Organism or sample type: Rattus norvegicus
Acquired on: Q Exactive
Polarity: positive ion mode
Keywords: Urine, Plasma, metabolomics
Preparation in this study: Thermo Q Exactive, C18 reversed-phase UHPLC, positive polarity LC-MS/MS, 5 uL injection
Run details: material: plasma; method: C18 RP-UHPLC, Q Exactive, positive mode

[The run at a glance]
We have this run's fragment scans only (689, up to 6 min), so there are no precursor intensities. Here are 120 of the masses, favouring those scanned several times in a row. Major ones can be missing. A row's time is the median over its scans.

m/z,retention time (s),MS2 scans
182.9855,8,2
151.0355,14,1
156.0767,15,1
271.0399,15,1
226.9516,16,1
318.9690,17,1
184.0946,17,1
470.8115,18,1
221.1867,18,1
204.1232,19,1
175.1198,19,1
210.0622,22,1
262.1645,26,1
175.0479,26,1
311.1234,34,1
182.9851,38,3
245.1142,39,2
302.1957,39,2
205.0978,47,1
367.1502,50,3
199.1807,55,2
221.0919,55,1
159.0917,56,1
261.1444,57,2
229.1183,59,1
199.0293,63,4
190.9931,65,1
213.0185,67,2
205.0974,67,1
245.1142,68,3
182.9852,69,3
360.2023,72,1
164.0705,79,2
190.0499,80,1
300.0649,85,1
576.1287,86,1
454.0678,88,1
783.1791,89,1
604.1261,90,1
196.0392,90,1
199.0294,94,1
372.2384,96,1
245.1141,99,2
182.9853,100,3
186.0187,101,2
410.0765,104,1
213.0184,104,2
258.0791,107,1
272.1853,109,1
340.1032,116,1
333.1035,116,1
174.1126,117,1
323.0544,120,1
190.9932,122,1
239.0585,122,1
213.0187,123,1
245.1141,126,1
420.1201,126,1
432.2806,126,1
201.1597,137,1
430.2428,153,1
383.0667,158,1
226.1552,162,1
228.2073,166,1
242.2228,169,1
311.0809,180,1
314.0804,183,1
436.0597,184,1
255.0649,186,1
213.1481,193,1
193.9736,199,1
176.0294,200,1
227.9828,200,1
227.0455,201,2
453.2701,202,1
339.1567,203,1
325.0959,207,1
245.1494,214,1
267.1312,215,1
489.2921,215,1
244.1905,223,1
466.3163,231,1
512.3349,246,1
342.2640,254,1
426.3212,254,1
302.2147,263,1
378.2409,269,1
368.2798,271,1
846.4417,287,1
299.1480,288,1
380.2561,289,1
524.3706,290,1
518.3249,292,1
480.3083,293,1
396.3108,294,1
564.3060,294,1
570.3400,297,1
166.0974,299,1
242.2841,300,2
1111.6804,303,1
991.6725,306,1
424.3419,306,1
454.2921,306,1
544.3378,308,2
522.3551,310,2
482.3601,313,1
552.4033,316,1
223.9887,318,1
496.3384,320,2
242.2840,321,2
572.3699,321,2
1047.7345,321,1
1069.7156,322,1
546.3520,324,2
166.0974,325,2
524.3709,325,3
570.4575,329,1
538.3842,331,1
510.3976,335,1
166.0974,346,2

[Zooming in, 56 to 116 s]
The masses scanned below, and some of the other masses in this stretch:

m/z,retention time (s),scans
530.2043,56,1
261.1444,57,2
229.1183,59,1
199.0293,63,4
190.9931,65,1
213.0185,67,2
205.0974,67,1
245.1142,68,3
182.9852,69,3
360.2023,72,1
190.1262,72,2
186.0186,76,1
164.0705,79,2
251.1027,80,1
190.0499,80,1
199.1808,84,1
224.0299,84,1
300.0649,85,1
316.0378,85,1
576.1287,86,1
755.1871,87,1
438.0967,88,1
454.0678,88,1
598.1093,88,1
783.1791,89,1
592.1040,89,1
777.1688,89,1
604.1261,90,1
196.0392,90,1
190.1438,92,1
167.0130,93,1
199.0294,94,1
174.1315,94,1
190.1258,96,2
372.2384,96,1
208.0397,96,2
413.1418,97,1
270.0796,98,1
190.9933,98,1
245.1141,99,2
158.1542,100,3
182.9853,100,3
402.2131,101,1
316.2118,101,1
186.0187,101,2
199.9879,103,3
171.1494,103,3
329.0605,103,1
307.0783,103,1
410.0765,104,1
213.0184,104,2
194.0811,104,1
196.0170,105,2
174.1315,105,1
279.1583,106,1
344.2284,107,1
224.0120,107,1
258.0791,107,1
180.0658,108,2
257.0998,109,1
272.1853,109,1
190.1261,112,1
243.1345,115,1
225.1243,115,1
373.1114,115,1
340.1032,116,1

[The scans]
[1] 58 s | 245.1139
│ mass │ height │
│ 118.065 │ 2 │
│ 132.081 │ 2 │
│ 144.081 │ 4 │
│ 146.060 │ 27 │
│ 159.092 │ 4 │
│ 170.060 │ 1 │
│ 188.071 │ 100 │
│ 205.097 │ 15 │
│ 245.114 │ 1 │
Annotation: Tentative composition C11H21N2S2+. A better scan would help confirm this.

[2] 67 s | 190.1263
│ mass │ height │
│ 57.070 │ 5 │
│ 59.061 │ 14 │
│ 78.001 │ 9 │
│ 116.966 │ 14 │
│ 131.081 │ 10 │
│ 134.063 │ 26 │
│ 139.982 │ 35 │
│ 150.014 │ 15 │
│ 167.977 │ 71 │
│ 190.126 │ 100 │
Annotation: Tentative composition C9H20NOS+. This spectrum alone may not be enough to confirm it. Some main peaks are unassigned, so the spectrum may be mixed.

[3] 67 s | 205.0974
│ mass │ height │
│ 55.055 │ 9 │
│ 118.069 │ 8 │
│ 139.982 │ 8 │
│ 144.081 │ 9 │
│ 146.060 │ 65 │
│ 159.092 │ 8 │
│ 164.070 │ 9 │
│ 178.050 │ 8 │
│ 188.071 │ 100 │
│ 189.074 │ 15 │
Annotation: [M+H]+ of C11H12N2O2. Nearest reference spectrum Tryptophan, NC(Cc1c[nH]c2ccccc12)C(=O)O; the fit is partial, so an isomer is as likely. The isomer O=C(O)CNCc1c[nH]c2ccccc12 fits about as well.
Fragment ions: 144.081 = C10H10N+ (CH3NO2 lost) | 146.060 = C9H8NO+ (C2H5NO lost) | 159.092 = C10H11N2+ (CH2O2 lost) | 188.071 = C11H10NO2+ (NH3 lost)

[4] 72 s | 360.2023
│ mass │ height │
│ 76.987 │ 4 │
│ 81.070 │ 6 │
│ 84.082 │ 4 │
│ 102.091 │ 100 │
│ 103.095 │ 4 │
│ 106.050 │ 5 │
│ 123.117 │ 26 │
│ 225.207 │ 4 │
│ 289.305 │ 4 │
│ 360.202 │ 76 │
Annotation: Likely formula C17H29NO7 ([M+H]+, ion C17H30NO7+).
Fragment ions: 81.070 = C6H9+ | 84.082 = C5H10N+ | 102.091 = C5H12NO+ | 106.050 = C3H8NO3+ | 123.117 = C9H15+ | 360.202 = C17H30NO7+ precursor
Chance of each structure for C17H29NO7 [M+H]+: CC1(C)CC(OC(=O)CC(CC(=O)O)C(=O)O)CC(C)(C)N1CCO (in silico): 13% | not listed: 87%

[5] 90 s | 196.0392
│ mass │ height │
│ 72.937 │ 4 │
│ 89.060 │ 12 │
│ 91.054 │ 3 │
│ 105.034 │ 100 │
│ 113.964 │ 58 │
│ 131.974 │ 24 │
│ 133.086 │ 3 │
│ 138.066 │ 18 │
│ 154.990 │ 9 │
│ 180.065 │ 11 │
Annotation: Small ions: 89.060 C4H9O2+. Formula: undetermined. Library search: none.

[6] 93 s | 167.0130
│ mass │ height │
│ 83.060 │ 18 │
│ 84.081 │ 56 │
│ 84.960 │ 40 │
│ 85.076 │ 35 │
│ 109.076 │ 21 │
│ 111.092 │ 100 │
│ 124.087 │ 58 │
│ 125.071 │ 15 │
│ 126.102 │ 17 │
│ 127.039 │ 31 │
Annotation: Formula: undetermined. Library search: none.

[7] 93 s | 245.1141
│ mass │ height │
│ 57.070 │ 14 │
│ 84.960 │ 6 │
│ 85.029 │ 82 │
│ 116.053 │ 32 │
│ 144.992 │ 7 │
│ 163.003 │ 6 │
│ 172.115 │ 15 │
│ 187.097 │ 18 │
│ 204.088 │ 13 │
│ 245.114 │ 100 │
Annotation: Small ions: 85.029 C4H5O2+, 57.070 C4H9+. Formula: undetermined. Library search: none.

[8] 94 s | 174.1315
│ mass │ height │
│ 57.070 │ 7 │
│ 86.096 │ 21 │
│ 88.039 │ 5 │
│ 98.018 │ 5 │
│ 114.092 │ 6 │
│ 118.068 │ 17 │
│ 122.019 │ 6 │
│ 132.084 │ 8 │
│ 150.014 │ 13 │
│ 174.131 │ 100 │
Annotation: Likely formula C9H19NS ([M+H]+, ion C9H20NS+). A better scan would help confirm this.
Fragment ions: 57.070 = C4H9+ (C5H11NS lost) | 86.096 = C5H12N+ (C4H8S lost) | 118.068 = C5H12NS+ (C4H8 lost) | 132.084 = C6H14NS+ (C3H6 lost) | 174.131 = C9H20NS+ precursor

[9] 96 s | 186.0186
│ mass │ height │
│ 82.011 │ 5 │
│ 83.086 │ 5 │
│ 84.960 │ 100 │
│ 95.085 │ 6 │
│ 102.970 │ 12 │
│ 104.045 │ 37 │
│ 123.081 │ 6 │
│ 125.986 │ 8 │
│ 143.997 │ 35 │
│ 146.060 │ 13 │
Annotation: Formula: undetermined. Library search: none.

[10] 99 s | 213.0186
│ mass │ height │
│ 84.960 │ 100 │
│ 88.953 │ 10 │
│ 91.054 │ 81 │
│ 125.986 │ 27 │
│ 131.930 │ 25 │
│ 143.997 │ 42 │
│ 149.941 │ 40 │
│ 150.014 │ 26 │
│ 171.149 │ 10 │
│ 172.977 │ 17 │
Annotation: Likely inorganic or metal-containing ion.

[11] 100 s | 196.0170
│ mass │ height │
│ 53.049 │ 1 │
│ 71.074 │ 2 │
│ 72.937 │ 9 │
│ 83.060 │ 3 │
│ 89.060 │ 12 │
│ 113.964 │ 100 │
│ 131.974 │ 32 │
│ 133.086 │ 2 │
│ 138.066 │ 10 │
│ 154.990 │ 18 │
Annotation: Probably not a sample metabolite as such: iron adduct ion, FeC6H10N3O+.

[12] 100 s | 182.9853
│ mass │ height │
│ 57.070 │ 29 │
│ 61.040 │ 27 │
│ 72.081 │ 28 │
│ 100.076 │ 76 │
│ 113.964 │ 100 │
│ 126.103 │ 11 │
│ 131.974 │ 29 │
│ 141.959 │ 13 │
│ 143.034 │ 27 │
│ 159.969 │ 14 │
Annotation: Likely inorganic or metal-containing ion. A better scan would help confirm this.

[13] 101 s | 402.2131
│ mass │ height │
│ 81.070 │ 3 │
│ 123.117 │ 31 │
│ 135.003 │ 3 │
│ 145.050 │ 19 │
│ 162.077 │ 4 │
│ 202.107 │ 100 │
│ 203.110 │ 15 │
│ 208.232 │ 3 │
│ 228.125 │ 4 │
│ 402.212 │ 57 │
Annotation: Likely formula C19H31NO8 ([M+H]+, ion C19H32NO8+). Likely class: Carboxylic acids and derivatives.
Fragment ions: 123.117 = C9H15+ | 145.050 = C6H9O4+ | 202.107 = C9H16NO4+ | 402.212 = C19H32NO8+ precursor
Chance of each structure for C19H31NO8 [M+H]+: CC1(C)CC(OC(=O)CCC(=O)O)CC(C)(C)N1CCOC(=O)CCC(=O)O (in silico): 22% | not listed: 78%

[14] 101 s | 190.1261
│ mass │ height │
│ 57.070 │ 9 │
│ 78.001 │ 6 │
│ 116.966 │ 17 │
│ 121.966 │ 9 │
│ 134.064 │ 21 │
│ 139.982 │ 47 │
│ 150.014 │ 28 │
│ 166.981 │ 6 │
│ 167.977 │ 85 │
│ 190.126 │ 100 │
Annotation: Tentative composition C9H20NOS+. This spectrum alone may not be enough to confirm it. Some main peaks are unassigned, so the spectrum may be mixed.

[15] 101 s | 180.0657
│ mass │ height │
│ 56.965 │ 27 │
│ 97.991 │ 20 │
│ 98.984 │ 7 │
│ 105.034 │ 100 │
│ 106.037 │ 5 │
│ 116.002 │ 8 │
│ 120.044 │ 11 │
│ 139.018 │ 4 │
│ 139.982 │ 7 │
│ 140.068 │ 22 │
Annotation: Hippuric acid, O=C(O)CNC(=O)c1ccccc1; C9H9NO3, [M+H]+. No standard was run.
Fragment ions: 105.034 = C7H5O+ benzoyl | 120.044 = C7H6NO+ (piece *NC(=O)c1ccccc1)
Chance of each structure for C9H9NO3 [M+H]+: Hippuric acid, O=C(O)CNC(=O)c1ccccc1: 94% | not listed: 6%

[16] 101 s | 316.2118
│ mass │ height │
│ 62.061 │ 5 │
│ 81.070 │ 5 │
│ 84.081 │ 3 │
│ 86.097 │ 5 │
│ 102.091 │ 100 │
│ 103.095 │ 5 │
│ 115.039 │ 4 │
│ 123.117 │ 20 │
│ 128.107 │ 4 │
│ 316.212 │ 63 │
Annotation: Likely formula C16H29NO5 ([M+H]+, ion C16H30NO5+). Likely class: Fatty Acyls.
Fragment ions: 62.061 = C2H8NO+ | 81.070 = C6H9+ | 86.097 = C5H12N+ | 102.091 = C5H12NO+ | 123.117 = C9H15+ (C7H15NO5 lost) | 316.212 = C16H30NO5+ precursor
Chance of each structure for C16H29NO5 [M+H]+: COC(=O)CCC(=O)OCCN1C(C)(C)CC(O)CC1(C)C: 11% | CC1(C)CC(OC(=O)CCCC(=O)O)CC(C)(C)N1CCO (in silico): 3% | COC(=O)CCC(=O)OC1CC(C)(C)N(CCO)C(C)(C)C1 (in silico): 3% | not listed: 83%

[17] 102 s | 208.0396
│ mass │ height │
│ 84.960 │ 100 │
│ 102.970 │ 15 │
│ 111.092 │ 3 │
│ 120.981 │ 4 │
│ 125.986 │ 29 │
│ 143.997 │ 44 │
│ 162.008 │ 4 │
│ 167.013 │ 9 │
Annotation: Probably not a sample metabolite as such: calcium adduct ion, CaC7H10N3O2+.

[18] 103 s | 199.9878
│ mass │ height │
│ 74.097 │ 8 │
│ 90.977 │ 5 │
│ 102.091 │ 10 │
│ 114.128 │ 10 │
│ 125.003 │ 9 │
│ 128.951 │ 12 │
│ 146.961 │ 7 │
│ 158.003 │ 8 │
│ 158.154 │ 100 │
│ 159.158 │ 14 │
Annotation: Likely inorganic or metal-containing ion.

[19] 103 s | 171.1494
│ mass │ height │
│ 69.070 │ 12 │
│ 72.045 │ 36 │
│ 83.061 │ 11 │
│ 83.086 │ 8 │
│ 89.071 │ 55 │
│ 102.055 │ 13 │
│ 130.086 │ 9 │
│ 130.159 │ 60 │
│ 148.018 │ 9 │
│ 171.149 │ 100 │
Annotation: Likely formula C9H18N2O ([M+H]+, ion C9H19N2O+). A better scan would help confirm this.
Fragment ions: 69.070 = C5H9+ (C4H10N2O lost) | 72.045 = C3H6NO+ (C6H13N lost) | 83.061 = C4H7N2+ (C5H12O lost) | 83.086 = C6H11+ (C3H8N2O lost) | 89.071 = C3H9N2O+ (C6H10 lost) | 171.149 = C9H19N2O+ precursor

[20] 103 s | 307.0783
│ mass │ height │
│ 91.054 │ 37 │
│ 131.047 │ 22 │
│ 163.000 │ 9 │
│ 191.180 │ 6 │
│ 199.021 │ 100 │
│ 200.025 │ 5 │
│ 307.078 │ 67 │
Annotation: Likely formula C13H16O7 ([M+Na]+, ion C13H16NaO7+).
Fragment ions: 91.054 = C7H7+ | 131.047 = C7H8NaO+ (C6H8O6 lost) | 163.000 = C6H4NaO4+ (C7H12O3 lost) | 199.021 = C6H8NaO6+ (C7H8O lost) | 307.078 = C13H16NaO7+ precursor
Chance of each structure for C13H16O7 [M+Na]+: P-cresol glucuronide, Cc1ccc(OC2OC(C(=O)O)C(O)C(O)C2O)cc1: 50% | 6-(benzyloxy)-3,4,5-trihydroxyoxane-2-carboxylic acid, O=C(O)C1OC(OCc2ccccc2)C(O)C(O)C1O: 5% | not listed: 45%

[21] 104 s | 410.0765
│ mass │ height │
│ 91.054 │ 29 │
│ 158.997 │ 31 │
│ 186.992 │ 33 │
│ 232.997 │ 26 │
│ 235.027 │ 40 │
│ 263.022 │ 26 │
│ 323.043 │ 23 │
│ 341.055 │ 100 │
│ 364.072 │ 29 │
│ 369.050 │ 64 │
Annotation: Precursor loses CH2O2 to 364.072. Small ions: 91.054 C7H7+. Formula: undetermined. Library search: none.

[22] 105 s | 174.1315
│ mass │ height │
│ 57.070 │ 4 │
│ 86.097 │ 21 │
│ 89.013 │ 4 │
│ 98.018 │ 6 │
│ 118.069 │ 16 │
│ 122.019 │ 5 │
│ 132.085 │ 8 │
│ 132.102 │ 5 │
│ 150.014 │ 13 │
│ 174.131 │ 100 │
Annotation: Likely formula C9H19NS ([M+H]+, ion C9H20NS+). A better scan would help confirm this.
Fragment ions: 57.070 = C4H9+ (C5H11NS lost) | 86.097 = C5H12N+ (C4H8S lost) | 118.069 = C5H12NS+ (C4H8 lost) | 132.085 = C6H14NS+ (C3H6 lost) | 174.131 = C9H20NS+ precursor

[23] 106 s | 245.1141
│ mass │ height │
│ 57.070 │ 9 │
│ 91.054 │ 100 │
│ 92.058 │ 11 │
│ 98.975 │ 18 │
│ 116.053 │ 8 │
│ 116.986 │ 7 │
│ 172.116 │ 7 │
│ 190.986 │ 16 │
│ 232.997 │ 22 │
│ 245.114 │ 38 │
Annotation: Tentative composition C11H21N2S2+. A better scan would help confirm this.
Fragment ions: 57.070 = C4H9+ (C7H12N2S2 lost) | 91.054 = C7H7+ | 116.053 = C5H10NS+ (C6H11NS lost) | 172.116 = C9H18NS+ (C2H3NS lost) | 245.114 = C11H21N2S2+ precursor
Chance of each structure for C11H20N2S2 [M+H]+: CCCCN(CCCC)C(=S)SCC#N (in silico): 14% | not listed: 86%

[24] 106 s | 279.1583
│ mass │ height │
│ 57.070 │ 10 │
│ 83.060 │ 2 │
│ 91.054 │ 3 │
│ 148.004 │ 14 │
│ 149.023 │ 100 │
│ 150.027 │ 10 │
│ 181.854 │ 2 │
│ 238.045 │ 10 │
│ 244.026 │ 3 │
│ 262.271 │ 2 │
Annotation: Tentatively Dibutyl phthalate, CCCCOC(=O)c1ccccc1C(=O)OCCCC or a related isomer (C16H22O4, [M+H]+). Likely class: Benzene and substituted derivatives. A better scan would help confirm this.
Fragment ions: 57.070 = C4H9+ | 149.023 = C8H5O3+ (C8H18O lost)

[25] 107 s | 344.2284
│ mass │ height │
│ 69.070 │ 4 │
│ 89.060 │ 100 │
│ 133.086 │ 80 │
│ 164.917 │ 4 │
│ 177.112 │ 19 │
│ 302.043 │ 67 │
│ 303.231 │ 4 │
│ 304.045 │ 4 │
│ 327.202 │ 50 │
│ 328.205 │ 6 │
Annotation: heptaethylene glycol, OCCOCCOCCOCCOCCOCCOCCO; C14H30O8, [M+NH4]+. No standard was run. Likely class: Organooxygen compounds.
Fragment ions: 69.070 = C5H9+ | 89.060 = C4H9O2+ (piece *CCOCCO) | 133.086 = C6H13O3+ (piece *CCOCCOCCO) | 177.112 = C8H17O4+ (piece *CCOCCOCCOCCO) | 327.202 = C14H31O8+ (NH3 lost)
Chance of each structure for C14H30O8 [M+NH4]+: heptaethylene glycol, OCCOCCOCCOCCOCCOCCOCCO: 92% | not listed: 8%

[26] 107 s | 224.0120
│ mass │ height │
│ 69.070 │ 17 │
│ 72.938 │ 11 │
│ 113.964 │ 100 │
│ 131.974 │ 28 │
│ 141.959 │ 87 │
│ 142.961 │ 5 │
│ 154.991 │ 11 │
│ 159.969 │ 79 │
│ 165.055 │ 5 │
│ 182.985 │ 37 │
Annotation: Likely inorganic or metal-containing ion.

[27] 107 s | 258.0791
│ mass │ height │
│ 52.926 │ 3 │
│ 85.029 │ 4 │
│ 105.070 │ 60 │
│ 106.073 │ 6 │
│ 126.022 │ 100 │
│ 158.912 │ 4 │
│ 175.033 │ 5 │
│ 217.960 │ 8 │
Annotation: Likely formula C11H15NO4S ([M+H]+, ion C11H16NO4S+).
Fragment ions: 105.070 = C8H9+ (C3H7NO4S lost) | 126.022 = C2H8NO3S+ (C9H8O lost)
Chance of each structure for C11H15NO4S [M+H]+: O=C(CCc1ccccc1)NCCS(=O)(=O)O (in silico): 9% | not listed: 91%

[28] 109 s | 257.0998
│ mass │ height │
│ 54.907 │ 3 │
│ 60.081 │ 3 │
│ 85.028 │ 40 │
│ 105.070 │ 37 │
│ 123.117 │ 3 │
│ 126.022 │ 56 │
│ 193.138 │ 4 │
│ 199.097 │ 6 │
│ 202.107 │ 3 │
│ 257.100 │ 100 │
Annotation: Small ions: 123.117 C9H15+, 105.070 C8H9+, 85.028 C4H5O2+, 60.081 C3H10N+. Formula: undetermined. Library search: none.

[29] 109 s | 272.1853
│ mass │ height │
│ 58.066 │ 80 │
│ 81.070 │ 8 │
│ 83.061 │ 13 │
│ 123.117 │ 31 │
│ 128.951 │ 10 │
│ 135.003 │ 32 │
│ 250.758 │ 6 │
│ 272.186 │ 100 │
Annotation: Likely formula C14H25NO4 ([M+H]+, ion C14H26NO4+).
Fragment ions: 58.066 = C3H8N+ | 81.070 = C6H9+ (C8H17NO4 lost) | 123.117 = C9H15+ (C5H11NO4 lost) | 272.186 = C14H26NO4+ precursor
Chance of each structure for C14H25NO4 [M+H]+: COC(=O)CCC(=O)OC1CC(C)(C)NC(C)(C)C1: 25% | CC1(C)CC(OC(=O)CCCC(=O)O)CC(C)(C)N1: 23% | CC(CC(=O)OC1CC(C)(C)NC(C)(C)C1)C(=O)O: 4% | not listed: 48%

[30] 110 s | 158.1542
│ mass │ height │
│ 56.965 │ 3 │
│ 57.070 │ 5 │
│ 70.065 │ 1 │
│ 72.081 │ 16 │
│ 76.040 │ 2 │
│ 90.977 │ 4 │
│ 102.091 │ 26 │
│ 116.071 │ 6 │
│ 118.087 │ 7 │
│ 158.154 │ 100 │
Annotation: Likely formula C9H19NO ([M+H]+, ion C9H20NO+).
Fragment ions: 57.070 = C4H9+ (C5H11NO lost) | 70.065 = C4H8N+ (C5H12O lost) | 72.081 = C4H10N+ (C5H10O lost) | 102.091 = C5H12NO+ (C4H8 lost) | 158.154 = C9H20NO+ precursor

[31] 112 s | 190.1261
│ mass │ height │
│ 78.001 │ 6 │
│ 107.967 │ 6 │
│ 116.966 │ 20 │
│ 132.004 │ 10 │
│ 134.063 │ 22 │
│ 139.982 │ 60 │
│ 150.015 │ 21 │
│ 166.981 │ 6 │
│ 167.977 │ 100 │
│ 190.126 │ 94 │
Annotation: Tentative composition C9H20NOS+. This spectrum alone may not be enough to confirm it. Some main peaks are unassigned, so the spectrum may be mixed.

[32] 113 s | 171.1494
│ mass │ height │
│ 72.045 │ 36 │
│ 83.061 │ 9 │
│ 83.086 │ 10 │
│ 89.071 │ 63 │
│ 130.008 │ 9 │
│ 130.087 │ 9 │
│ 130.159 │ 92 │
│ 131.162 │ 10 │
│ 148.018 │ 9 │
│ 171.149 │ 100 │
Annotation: Tentative composition C9H19N2O+. This spectrum alone may not be enough to confirm it.

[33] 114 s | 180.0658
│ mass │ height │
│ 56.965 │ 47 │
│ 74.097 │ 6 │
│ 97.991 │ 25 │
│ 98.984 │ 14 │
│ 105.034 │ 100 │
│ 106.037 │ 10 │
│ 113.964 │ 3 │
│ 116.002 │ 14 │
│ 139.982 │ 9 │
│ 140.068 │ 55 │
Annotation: The ion is C9H10NO3+. Some main peaks are unassigned, so the spectrum may be mixed.

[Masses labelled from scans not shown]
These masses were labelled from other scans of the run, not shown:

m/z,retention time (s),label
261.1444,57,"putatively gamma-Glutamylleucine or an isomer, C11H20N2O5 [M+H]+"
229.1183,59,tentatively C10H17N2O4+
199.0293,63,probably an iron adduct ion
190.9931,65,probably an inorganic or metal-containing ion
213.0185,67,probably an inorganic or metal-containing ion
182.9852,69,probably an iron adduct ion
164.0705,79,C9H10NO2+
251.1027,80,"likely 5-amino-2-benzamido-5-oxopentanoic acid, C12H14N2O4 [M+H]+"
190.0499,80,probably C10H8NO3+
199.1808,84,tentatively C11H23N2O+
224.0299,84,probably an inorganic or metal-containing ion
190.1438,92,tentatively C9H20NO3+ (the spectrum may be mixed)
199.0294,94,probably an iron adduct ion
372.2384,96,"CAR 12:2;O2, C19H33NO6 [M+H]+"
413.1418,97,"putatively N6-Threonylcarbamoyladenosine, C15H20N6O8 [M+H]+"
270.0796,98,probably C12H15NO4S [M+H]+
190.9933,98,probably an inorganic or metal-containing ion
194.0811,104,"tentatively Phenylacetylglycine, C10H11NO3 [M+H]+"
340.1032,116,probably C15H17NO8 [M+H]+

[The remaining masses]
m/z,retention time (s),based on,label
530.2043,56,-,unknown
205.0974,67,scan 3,"tentatively Tryptophan or an isomer, C11H12N2O2 [M+H]+"
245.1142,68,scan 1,tentatively C11H21N2S2+
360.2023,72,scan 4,probably C17H29NO7 [M+H]+
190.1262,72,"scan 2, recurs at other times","tentatively C9H20NOS+ (the spectrum may be mixed) (perhaps background, or a peak's tail)"
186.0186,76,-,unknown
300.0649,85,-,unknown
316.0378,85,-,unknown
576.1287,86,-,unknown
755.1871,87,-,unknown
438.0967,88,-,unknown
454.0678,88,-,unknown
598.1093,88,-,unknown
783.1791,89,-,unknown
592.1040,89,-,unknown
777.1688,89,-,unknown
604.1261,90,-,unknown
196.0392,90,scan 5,unknown
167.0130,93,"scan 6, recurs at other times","unknown (perhaps background, or a peak's tail)"
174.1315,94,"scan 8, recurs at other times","probably C9H19NS [M+H]+ (perhaps background, or a peak's tail)"
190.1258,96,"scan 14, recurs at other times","tentatively C9H20NOS+ (the spectrum may be mixed) (perhaps background, or a peak's tail)"
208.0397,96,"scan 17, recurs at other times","probably a calcium adduct ion (perhaps background, or a peak's tail)"
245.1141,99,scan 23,tentatively C11H21N2S2+
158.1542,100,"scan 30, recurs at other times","probably C9H19NO [M+H]+ (perhaps background, or a peak's tail)"
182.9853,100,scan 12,probably an inorganic or metal-containing ion
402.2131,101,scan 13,probably C19H31NO8 [M+H]+
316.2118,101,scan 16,probably C16H29NO5 [M+H]+
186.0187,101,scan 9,unknown
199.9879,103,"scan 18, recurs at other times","probably an inorganic or metal-containing ion (perhaps background, or a peak's tail)"
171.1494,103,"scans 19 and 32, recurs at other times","probably C9H18N2O [M+H]+ (perhaps background, or a peak's tail)"
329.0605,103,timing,probably [M+2Na-H]+ of the molecule that gives 307.0783 (C13H16O7)
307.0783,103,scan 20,probably C13H16O7 [M+Na]+
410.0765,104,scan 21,unknown
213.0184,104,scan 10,probably an inorganic or metal-containing ion
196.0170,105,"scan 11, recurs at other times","probably an iron adduct ion (perhaps background, or a peak's tail)"
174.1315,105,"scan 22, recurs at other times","probably C9H19NS [M+H]+ (perhaps background, or a peak's tail)"
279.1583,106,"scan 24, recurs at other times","tentatively Dibutyl phthalate or an isomer, C16H22O4 [M+H]+, usually a lab contaminant (perhaps background, or a peak's tail)"
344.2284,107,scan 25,"heptaethylene glycol, C14H30O8 [M+NH4]+, usually a lab contaminant"
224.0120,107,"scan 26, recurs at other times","probably an inorganic or metal-containing ion (perhaps background, or a peak's tail)"
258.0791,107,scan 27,probably C11H15NO4S [M+H]+
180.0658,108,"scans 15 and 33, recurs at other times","Hippuric acid, C9H9NO3 [M+H]+ (perhaps background, or a peak's tail)"
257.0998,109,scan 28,unknown
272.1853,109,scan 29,probably C14H25NO4 [M+H]+
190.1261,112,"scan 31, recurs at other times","tentatively C9H20NOS+ (the spectrum may be mixed) (perhaps background, or a peak's tail)"
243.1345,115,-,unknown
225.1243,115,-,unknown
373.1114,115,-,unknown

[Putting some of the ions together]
- At 103 s, 2 masses probably come from one molecule, C13H16O7: 307.0783 [M+Na]+ and 329.0605 [M+2Na-H]+.